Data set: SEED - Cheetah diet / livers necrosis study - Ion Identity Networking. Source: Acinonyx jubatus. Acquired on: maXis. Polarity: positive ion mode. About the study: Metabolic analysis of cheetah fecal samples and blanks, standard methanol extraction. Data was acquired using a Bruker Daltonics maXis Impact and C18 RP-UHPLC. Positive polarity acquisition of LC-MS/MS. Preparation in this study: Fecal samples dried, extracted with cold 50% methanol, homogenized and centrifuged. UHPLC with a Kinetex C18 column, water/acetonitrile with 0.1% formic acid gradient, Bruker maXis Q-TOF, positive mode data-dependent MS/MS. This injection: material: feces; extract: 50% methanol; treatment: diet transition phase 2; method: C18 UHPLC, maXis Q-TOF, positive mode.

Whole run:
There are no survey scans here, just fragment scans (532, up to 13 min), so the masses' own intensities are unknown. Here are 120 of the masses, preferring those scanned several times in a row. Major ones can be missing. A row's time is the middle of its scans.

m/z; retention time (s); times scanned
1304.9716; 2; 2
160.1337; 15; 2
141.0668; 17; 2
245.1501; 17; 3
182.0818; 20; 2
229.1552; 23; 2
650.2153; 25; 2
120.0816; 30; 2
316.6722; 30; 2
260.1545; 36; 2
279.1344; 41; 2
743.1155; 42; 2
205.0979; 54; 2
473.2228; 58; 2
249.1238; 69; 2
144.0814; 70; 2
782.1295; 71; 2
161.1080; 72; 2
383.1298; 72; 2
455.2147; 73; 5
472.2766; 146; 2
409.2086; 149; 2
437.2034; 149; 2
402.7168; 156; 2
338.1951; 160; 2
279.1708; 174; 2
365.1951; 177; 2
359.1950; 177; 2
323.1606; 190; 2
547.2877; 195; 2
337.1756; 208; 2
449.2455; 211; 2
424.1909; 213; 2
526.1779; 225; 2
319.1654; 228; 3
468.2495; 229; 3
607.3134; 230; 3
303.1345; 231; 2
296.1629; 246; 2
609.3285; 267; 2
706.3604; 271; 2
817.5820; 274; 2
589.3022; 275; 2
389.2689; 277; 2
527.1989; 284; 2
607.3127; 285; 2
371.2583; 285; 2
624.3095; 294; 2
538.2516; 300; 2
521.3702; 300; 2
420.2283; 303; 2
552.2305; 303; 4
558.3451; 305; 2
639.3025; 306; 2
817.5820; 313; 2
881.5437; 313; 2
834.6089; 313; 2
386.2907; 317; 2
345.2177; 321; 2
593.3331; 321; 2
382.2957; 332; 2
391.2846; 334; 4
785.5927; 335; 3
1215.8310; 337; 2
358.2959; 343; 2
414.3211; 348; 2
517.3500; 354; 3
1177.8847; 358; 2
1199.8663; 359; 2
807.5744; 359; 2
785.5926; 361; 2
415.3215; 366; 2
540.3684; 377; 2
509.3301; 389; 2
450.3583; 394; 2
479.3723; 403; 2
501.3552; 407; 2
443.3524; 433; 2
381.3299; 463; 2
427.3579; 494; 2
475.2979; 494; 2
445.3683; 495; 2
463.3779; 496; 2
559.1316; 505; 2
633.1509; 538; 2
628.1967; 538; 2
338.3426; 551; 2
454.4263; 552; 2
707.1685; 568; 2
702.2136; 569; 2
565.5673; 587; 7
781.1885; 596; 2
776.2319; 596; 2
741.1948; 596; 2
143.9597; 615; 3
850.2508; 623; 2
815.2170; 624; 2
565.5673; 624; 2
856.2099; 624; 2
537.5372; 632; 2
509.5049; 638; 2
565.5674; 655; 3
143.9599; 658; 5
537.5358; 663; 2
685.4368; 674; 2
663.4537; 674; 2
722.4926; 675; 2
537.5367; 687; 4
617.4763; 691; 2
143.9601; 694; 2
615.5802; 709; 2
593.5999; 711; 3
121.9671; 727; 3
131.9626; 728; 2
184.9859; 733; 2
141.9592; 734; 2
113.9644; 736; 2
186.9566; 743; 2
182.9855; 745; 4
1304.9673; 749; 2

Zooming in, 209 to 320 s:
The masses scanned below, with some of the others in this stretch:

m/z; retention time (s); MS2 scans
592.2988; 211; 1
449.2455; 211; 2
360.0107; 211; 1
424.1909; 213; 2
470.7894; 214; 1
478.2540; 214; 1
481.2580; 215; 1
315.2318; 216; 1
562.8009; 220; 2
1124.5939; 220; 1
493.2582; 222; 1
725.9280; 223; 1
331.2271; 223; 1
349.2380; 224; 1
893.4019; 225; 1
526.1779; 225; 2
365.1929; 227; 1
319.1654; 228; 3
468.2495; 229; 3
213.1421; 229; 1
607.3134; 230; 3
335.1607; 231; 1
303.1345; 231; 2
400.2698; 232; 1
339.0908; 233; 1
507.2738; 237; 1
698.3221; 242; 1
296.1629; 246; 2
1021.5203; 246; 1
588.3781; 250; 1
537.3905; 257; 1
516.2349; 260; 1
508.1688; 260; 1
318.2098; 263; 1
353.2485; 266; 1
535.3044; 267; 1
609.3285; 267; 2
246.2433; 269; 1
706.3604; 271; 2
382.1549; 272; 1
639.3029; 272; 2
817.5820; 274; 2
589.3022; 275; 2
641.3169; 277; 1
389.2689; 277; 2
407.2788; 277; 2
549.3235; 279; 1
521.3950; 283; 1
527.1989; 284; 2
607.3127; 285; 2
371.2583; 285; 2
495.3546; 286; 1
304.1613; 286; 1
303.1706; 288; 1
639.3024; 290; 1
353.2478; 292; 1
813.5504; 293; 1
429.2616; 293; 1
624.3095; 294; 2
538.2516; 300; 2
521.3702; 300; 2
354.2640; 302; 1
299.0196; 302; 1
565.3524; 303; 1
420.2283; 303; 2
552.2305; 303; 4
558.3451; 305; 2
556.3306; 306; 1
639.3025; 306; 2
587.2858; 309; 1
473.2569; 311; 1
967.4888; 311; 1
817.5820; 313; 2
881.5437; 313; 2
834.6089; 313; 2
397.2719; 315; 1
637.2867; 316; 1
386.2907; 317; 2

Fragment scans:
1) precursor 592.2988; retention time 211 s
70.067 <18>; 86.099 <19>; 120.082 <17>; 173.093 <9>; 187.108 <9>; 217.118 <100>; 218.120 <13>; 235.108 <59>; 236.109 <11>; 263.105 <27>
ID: Ion C28H42N5O9+, likely [M+H]+ of C28H41N5O9; structure open. (p = 0.80).
Candidates for C28H41N5O9 [M+H]+, with the chance of each: CC(C)CC(NC(=O)C(Cc1ccccc1)NC(=O)C(N)CC(=O)O)C(=O)N1CCCC1C(=O)NC(C(=O)O)C(C)O (in silico), p=7% | CCC(C)C(NC(=O)C(Cc1ccccc1)NC(=O)C(N)CC(=O)O)C(=O)N1CCCC1C(=O)NC(C(=O)O)C(C)O (in silico), p=6% | other, p=87%

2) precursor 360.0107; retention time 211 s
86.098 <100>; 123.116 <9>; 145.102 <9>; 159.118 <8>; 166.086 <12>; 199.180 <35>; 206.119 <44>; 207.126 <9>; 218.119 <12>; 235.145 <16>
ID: Small ions: 159.118 C12H15+, 145.102 C11H13+.

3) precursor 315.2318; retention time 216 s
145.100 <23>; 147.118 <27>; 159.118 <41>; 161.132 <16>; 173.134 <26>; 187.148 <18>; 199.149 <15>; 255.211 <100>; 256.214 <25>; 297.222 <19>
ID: Neutral losses: H2O to 297.222, C2H4O2 to 255.211. Small ions: 173.134 C13H17+, 159.118 C12H15+. Tentative formulas, best first: C21H31O2+ 0.89. The first would be C21H30O2 as [M+H]+.

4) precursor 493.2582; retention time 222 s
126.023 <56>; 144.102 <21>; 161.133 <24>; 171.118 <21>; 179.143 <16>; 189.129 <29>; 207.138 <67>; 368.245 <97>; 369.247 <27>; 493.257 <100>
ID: Small ions: 171.118 C13H15+, 161.133 C12H17+.

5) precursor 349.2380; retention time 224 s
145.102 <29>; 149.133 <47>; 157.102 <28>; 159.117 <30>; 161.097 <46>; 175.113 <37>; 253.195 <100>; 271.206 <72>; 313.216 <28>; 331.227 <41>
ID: Ion formula C21H33O4+; adduct and structure open. (p = 1.00)

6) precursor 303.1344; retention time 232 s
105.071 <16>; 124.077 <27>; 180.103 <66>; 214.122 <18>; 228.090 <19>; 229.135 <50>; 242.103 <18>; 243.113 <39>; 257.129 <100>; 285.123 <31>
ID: Ion C16H19N2O4+, likely [M+H]+ of C16H18N2O4; structure open. (p = 0.95)

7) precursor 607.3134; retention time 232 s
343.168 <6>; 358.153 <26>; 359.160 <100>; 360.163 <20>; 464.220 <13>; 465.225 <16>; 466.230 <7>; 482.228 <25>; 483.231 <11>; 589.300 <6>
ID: Ion C33H43N4O7+, likely [M+H]+ of C33H42N4O7; structure open. (p = 0.93) Likely class: Tetrapyrroles and derivatives.

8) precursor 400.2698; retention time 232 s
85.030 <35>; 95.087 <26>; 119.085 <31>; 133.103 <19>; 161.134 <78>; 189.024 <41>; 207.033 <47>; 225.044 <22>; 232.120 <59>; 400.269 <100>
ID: Level 3: CAR 14:2;O2 | C21H37NO6 | [M+H]+.

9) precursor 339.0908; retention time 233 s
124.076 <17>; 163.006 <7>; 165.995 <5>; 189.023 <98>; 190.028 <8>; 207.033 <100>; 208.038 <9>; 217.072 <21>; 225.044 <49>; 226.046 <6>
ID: Likely siloxane background ion. (p = 0.95)

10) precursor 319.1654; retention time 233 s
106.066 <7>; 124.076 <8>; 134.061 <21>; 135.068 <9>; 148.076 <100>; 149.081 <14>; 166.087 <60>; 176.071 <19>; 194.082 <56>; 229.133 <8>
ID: Assigned product ions: 194.082 C10H12NO3+, 176.071 C10H10NO2+, 166.087 C9H12NO2+, 148.076 C9H10NO+, 134.061 C8H8NO+, 124.076 C7H10NO+. Ion C17H23N2O4+, likely [M+H]+ of C17H22N2O4; structure open. (p = 0.88)

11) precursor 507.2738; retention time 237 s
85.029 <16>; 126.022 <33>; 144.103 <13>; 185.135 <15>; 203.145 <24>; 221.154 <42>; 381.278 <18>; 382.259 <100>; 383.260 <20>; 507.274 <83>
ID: Assigned ions: 382.259 C21H36NO5+, 221.154 C14H21O2+, 203.145 C14H19O+, 126.022 C2H8NO3S+. Ion formula probably C23H43N2O8S+. (p = 0.51)

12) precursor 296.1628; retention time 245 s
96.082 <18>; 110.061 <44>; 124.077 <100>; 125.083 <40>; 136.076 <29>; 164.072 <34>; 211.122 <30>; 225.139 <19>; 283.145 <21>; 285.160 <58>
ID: Small ions: 136.076 C8H10NO+, 124.077 C7H10NO+, 96.082 C6H10N+. Commonly read as 136.076 (tyrosine immonium), though other structures fit.

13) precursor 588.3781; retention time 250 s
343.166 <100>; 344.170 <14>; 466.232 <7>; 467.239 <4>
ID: Ion C31H50N5O6+, likely [M+H]+ of C31H49N5O6; structure open. (p = 0.93). Likely class: Polypeptides.
Candidates for C31H49N5O6 [M+H]+, with the chance of each: CCC(C)C(NC(=O)C(N)Cc1ccccc1)C(=O)NC(C(=O)N1CCCC1C(=O)NC(C(=O)O)C(C)C)C(C)CC (in silico), p=7% | CC(C)CC(NC(=O)C(N)Cc1ccccc1)C(=O)NC(CC(C)C)C(=O)N1CCCC1C(=O)NC(C(=O)O)C(C)C (in silico), p=5% | other, p=88%

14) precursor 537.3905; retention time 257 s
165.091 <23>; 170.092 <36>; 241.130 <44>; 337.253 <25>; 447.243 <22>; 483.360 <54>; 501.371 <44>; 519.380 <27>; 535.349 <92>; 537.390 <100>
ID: Neutral losses: 2 H2O to 501.371, 3 H2O to 483.360. Ion formula C30H53N2O6+; adduct and structure open. This scan alone may not settle the call.

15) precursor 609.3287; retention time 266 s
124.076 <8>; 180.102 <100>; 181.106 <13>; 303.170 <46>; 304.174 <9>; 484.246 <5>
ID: Assigned ions: 303.170 C17H23N2O3+, 180.102 C10H14NO2+, 124.076 C7H10NO+. Ion C33H45N4O7+, likely [M+H]+ of C33H44N4O7; structure open. (p = 0.87) Likely class: Tetrapyrroles and derivatives.

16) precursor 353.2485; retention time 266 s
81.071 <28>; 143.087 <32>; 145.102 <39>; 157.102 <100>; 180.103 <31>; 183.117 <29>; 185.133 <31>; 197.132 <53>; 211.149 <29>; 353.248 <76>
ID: Ion formula C24H33O2+; adduct and structure open. (p = 1.00) Likely class: Steroids and steroid derivatives. Possibly formed in the source.

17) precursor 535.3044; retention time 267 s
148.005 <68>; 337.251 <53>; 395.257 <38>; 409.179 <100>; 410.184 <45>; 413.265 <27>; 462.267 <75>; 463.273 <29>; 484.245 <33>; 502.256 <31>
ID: Ion C25H47N2O8S+, likely [M+H]+ of C25H46N2O8S; structure open. This scan alone may not settle the call. (p = 0.75).
Candidates for C25H46N2O8S [M+H]+, with the chance of each: C[N+](C)(C)CC(CC(=O)[O-])OC(=O)CCCCCCCC=CCCCCCC(=O)NCCS(=O)(=O)O (in silico), p=16% | other, p=84%

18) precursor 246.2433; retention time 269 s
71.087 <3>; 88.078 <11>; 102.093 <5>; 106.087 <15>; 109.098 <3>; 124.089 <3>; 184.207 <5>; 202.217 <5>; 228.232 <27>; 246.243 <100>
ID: Ion formula C14H32NO2+; adduct and structure open. (p = 1.00)

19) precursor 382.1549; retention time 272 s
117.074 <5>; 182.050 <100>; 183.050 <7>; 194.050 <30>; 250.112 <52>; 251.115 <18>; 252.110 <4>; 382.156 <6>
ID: [M+H]+ of C16H23N5O4S, probably CSc1nc(NCC=C(C)C)c2ncn(C3OC(CO)C(O)C3O)c2n1. (p = 0.74). Likely class: Purine nucleosides.
Candidates for C16H23N5O4S [M+H]+, with the chance of each: CSc1nc(NCC=C(C)C)c2ncn(C3OC(CO)C(O)C3O)c2n1, p=74% | other, p=26%

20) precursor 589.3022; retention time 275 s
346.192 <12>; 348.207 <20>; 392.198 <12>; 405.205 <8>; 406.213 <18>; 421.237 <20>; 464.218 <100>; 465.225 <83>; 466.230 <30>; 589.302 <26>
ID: Fragment formulas: 464.218 C26H30N3O5+, 421.237 C22H33N2O6+, 406.213 C24H28N3O3+, 348.207 C22H26N3O+. Ion C33H41N4O6+, likely [M+H]+ of C33H40N4O6; structure open. (p = 0.87).
Candidates for C33H40N4O6 [M+H]+, with the chance of each: CC=C1C(=CC2=NC(=Cc3[nH]c(CC4NC(=O)C(CC)=C4C)c(C)c3CCC(=O)O)C(CCC(=O)O)=C2C)NC(=O)C1C (in silico), p=13% | other, p=87%

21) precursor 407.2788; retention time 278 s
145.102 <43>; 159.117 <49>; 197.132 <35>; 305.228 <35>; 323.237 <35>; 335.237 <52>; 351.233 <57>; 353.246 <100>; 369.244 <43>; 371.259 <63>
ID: Neutral losses: 2 H2O to 371.259. Ion formula C24H39O5+; adduct and structure open.

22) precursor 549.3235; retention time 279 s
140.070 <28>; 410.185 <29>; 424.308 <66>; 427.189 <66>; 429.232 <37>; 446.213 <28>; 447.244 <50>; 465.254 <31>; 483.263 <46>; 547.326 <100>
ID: Unknown.

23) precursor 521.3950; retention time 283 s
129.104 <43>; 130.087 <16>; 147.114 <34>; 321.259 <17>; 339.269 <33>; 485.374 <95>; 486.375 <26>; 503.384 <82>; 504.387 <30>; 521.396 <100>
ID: [M+H]+ of C30H52N2O5: Lys-DCA, CC(CCC(=O)NC(CCCCN)C(=O)O)C1CCC2C3CCC4CC(O)CCC4(C)C3CC(O)C12C, or an isomer much like it.

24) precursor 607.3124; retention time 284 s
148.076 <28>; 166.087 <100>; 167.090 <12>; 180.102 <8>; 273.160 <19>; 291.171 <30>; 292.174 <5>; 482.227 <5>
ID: Ion C33H43N4O7+, likely [M+H]+ of C33H42N4O7; structure open. (p = 0.73) Likely class: Tetrapyrroles and derivatives.

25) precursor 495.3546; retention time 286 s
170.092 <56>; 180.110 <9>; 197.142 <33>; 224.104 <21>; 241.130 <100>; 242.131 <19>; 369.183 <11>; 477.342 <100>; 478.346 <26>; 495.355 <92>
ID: Ion formula probably C26H47N4O5+. This scan alone may not settle the call.

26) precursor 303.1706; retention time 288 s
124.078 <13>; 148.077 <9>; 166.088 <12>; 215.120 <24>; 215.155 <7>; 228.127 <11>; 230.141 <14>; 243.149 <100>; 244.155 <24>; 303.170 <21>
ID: Neutral losses: C2H4O2 to 243.149. Ion formula probably C17H23N2O3+. The call may need more than this one scan. (p = 0.63).
Candidates for C17H22N2O3 [M+H]+, with the chance of each: CCC1=C(C)C(=O)NC1=Cc1[nH]c(C)c(CCC(=O)O)c1C, p=11% | other, p=89%

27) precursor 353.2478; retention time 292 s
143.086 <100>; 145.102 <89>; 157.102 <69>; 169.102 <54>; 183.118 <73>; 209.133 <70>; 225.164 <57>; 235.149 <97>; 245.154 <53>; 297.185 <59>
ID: Ion formula C24H33O2+; adduct and structure open. (p = 1.00) Likely class: Steroids and steroid derivatives.

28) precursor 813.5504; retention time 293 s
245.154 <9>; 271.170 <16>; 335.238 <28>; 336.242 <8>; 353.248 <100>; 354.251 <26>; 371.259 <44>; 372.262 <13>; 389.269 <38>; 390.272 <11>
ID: Ion formula C48H77O10+; adduct and structure open. (p = 1.00) Likely class: Steroids and steroid derivatives.

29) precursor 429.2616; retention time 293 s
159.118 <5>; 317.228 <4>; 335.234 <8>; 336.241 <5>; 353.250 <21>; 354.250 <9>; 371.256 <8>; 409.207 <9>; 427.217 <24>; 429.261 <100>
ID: Ion formula C24H38NaO5+; adduct and structure open. This scan alone may not settle the call.

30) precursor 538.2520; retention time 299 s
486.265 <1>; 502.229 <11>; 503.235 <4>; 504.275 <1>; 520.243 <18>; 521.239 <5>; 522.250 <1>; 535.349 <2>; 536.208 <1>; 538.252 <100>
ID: Neutral losses: H2O to 520.243. Tentative formulas, best first: C30H34F2N3O4+ 0.16; C27H35F3N3O5+ 0.11.

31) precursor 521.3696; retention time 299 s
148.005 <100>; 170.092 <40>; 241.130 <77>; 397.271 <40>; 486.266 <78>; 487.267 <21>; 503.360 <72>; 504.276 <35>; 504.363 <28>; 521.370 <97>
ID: Ion C28H49N4O5+, likely [M+H]+ of C28H48N4O5; structure open. (p = 0.93).
Candidates for C28H48N4O5 [M+H]+, with the chance of each: CCCCCCC(O)CC=CCCCCCCCC(=O)NCCC(=O)NC(Cc1cncn1C)C(=O)O (in silico), p=16% | other, p=84%

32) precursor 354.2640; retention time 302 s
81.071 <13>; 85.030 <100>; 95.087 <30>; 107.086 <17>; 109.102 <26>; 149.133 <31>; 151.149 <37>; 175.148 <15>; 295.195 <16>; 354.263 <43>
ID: Fragment formulas: 151.149 C11H19+, 149.133 C11H17+. Ion C20H36NO4+, likely [M+H]+ of C20H35NO4; structure open. (p = 0.80) Likely class: Fatty Acyls.

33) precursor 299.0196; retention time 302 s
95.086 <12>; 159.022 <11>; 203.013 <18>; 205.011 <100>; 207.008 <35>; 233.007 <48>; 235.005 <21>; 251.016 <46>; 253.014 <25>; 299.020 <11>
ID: Likely metal adduct ion. (p = 0.55)

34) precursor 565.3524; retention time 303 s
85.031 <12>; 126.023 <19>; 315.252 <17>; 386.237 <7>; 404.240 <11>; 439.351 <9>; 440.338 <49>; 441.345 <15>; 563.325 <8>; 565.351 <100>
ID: Peaks explained: 440.338 C25H46NO5+, 386.237 C20H36NO4S+, 126.023 C2H8NO3S+. Ion C27H53N2O8S+, likely [M+H]+ of C27H52N2O8S; structure open. (p = 0.95). Likely class: Fatty Acyls.
Candidates for C27H52N2O8S [M+H]+, with the chance of each: C[N+](C)(C)CC(CC(=O)[O-])OC(=O)CCCCCCCCCCCCCCCCC(=O)NCCS(=O)(=O)O (in silico), p=22% | other, p=78%

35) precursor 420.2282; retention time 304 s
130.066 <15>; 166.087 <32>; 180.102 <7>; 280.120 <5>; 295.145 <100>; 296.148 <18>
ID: Assigned ions: 295.145 C18H19N2O2+, 180.102 C10H14NO2+, 166.087 C9H12NO2+, 130.066 C9H8N+. Ion formula probably C25H30N3O3+. (p = 0.61)

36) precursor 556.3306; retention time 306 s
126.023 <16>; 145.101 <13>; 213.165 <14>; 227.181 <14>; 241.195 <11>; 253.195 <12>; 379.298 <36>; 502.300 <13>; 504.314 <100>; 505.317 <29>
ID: Neutral losses: 3 H2O to 502.300. Tentatively CC(CCC(O)C(C)C(=O)NCCS(=O)(=O)O)C1CCC2C3C(O)CC4CC(O)CCC4(C)C3CC(O)C12C or a related isomer (C29H51NO8S, [M+H-H2O]+). (p = 0.68) Likely class: Steroids and steroid derivatives.

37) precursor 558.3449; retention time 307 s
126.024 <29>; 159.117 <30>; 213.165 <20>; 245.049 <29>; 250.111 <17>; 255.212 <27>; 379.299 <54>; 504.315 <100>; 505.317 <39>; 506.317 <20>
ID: Neutral losses: 3 H2O to 504.315. Ion C29H52NO7S+, likely [M+H]+ of C29H51NO7S; structure open. (p = 0.88).
Candidates for C29H51NO7S [M+H]+, with the chance of each: CC(CCCC(C)C1CCC2C3C(O)CC4CC(O)CCC4(C)C3CC(O)C12C)C(=O)NCCS(=O)(=O)O, p=44% | other, p=56%

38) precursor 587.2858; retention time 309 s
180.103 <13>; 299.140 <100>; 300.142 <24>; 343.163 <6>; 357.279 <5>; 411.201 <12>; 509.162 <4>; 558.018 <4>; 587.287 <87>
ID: Ion formula probably C33H39N4O6+. This scan alone may not settle the call. (p = 0.67).
Candidates for C33H38N4O6 [M+H]+, with the chance of each: C=CC1=C(C)C(=O)NC1=Cc1[nH]c(Cc2[nH]c(CC3=NC(=O)C(CC)=C3C)c(C)c2CCC(=O)O)c(CCC(=O)O)c1C, p=27% | other, p=73%

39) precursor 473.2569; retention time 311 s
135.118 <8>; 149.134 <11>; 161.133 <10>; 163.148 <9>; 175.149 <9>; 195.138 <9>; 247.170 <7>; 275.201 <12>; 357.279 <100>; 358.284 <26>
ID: Fragments: 275.201 C18H27O2+, 149.134 C11H17+. Ion formula C24H41O7S+; adduct and structure open.

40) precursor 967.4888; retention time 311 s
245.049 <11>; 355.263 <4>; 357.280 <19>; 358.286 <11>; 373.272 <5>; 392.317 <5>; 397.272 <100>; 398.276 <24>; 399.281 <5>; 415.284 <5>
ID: Fragments: 397.272 C24H38NaO3+, 357.280 C24H37O2+, 245.049 C10H13O5S+. Ion formula C48H80NaO14S2+; adduct and structure open. (p = 1.00) Likely class: Steroids and steroid derivatives.

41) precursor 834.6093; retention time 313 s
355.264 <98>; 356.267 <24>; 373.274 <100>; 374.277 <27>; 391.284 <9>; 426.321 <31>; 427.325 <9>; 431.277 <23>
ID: Fragments: 431.277 C33H35+, 391.284 C24H39O4+, 373.274 C24H37O3+, 355.264 C24H35O2+. Ion formula C48H84NO10+; adduct and structure open. (p = 0.97) Likely class: Steroids and steroid derivatives.

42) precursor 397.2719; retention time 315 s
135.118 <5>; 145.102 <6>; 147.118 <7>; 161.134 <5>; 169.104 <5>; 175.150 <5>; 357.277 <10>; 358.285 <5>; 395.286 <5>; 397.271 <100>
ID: Ion formula C24H38NaO3+; adduct and structure open. (p = 0.98). Likely class: Steroids and steroid derivatives.
Candidates for C24H38O3 [M+Na]+, with the chance of each: CC(CCC(=O)O)C1CCC2C3C(O)CC4CC=CCC4(C)C3CCC12C, p=5% | 12alpha-Hydroxy-5beta-chol-3-en-24-oic Acid, CC(CCC(=O)O)C1CCC2C3CCC4C=CCCC4(C)C3CC(O)C12C, p=5% | other, p=90%

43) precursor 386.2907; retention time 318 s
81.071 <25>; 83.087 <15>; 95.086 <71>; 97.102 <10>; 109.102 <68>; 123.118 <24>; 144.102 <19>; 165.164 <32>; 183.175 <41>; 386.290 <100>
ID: Ion C21H40NO5+, likely [M+H]+ of C21H39NO5; structure open. (p = 0.85)

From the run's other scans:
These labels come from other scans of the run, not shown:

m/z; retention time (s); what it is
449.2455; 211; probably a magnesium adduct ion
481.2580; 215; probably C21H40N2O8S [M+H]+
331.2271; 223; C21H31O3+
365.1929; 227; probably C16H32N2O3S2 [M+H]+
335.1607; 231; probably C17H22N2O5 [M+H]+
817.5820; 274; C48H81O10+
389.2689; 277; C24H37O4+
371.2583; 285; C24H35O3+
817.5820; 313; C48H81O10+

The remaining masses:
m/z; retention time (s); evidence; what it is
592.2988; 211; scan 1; probably C28H41N5O9 [M+H]+
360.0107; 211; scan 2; no label
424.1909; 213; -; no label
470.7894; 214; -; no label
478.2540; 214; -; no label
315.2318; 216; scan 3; no label
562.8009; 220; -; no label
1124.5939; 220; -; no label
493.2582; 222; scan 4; no label
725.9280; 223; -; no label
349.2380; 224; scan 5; C21H33O4+
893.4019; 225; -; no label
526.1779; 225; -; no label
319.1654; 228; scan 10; probably C17H22N2O4 [M+H]+
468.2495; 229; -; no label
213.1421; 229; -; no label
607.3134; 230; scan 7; probably C33H42N4O7 [M+H]+
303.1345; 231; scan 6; probably C16H18N2O4 [M+H]+
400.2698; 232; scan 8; CAR 14:2;O2, C21H37NO6 [M+H]+
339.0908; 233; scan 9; probably a siloxane background ion
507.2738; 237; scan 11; tentatively C23H43N2O8S+
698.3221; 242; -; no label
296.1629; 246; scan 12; no label
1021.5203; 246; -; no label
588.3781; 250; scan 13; probably C31H49N5O6 [M+H]+
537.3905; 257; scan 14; probably C30H53N2O6+
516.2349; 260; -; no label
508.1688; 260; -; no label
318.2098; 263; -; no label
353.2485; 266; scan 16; C24H33O2+
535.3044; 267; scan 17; probably C25H46N2O8S [M+H]+
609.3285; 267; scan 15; probably C33H44N4O7 [M+H]+
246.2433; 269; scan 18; C14H32NO2+
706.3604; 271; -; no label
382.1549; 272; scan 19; likely CSc1nc(NCC=C(C)C)c2ncn(C3OC(CO)C(O)C3O)c2n1, C16H23N5O4S [M+H]+
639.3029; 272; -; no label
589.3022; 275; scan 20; probably C33H40N4O6 [M+H]+
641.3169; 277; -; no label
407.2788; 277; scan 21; probably C24H39O5+
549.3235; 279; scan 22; no label
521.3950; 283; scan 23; likely Lys-DCA or an isomer, C30H52N2O5 [M+H]+
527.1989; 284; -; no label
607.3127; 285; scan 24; probably C33H42N4O7 [M+H]+
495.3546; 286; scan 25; tentatively C26H47N4O5+
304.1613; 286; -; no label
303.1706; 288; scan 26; tentatively C17H23N2O3+
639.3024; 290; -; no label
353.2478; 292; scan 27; C24H33O2+
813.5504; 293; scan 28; C48H77O10+
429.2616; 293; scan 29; probably C24H38NaO5+
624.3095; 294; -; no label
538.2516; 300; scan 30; no label
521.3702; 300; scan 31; probably C28H48N4O5 [M+H]+
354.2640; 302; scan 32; probably C20H35NO4 [M+H]+
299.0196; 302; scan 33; probably a metal adduct ion
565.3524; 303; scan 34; probably C27H52N2O8S [M+H]+
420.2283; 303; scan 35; tentatively C25H30N3O3+
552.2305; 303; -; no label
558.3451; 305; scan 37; probably C29H51NO7S [M+H]+
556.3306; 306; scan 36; tentatively CC(CCC(O)C(C)C(=O)NCCS(=O)(=O)O)C1CCC2C3C(O)CC4CC(O)CCC4(C)C3CC(O)C12C or an isomer, C29H51NO8S [M+H-H2O]+
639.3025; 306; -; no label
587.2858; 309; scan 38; tentatively C33H39N4O6+
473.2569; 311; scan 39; probably C24H41O7S+
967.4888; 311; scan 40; C48H80NaO14S2+
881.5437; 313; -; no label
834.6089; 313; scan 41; C48H84NO10+
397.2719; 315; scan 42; C24H38NaO3+
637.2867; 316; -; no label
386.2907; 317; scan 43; probably C21H39NO5 [M+H]+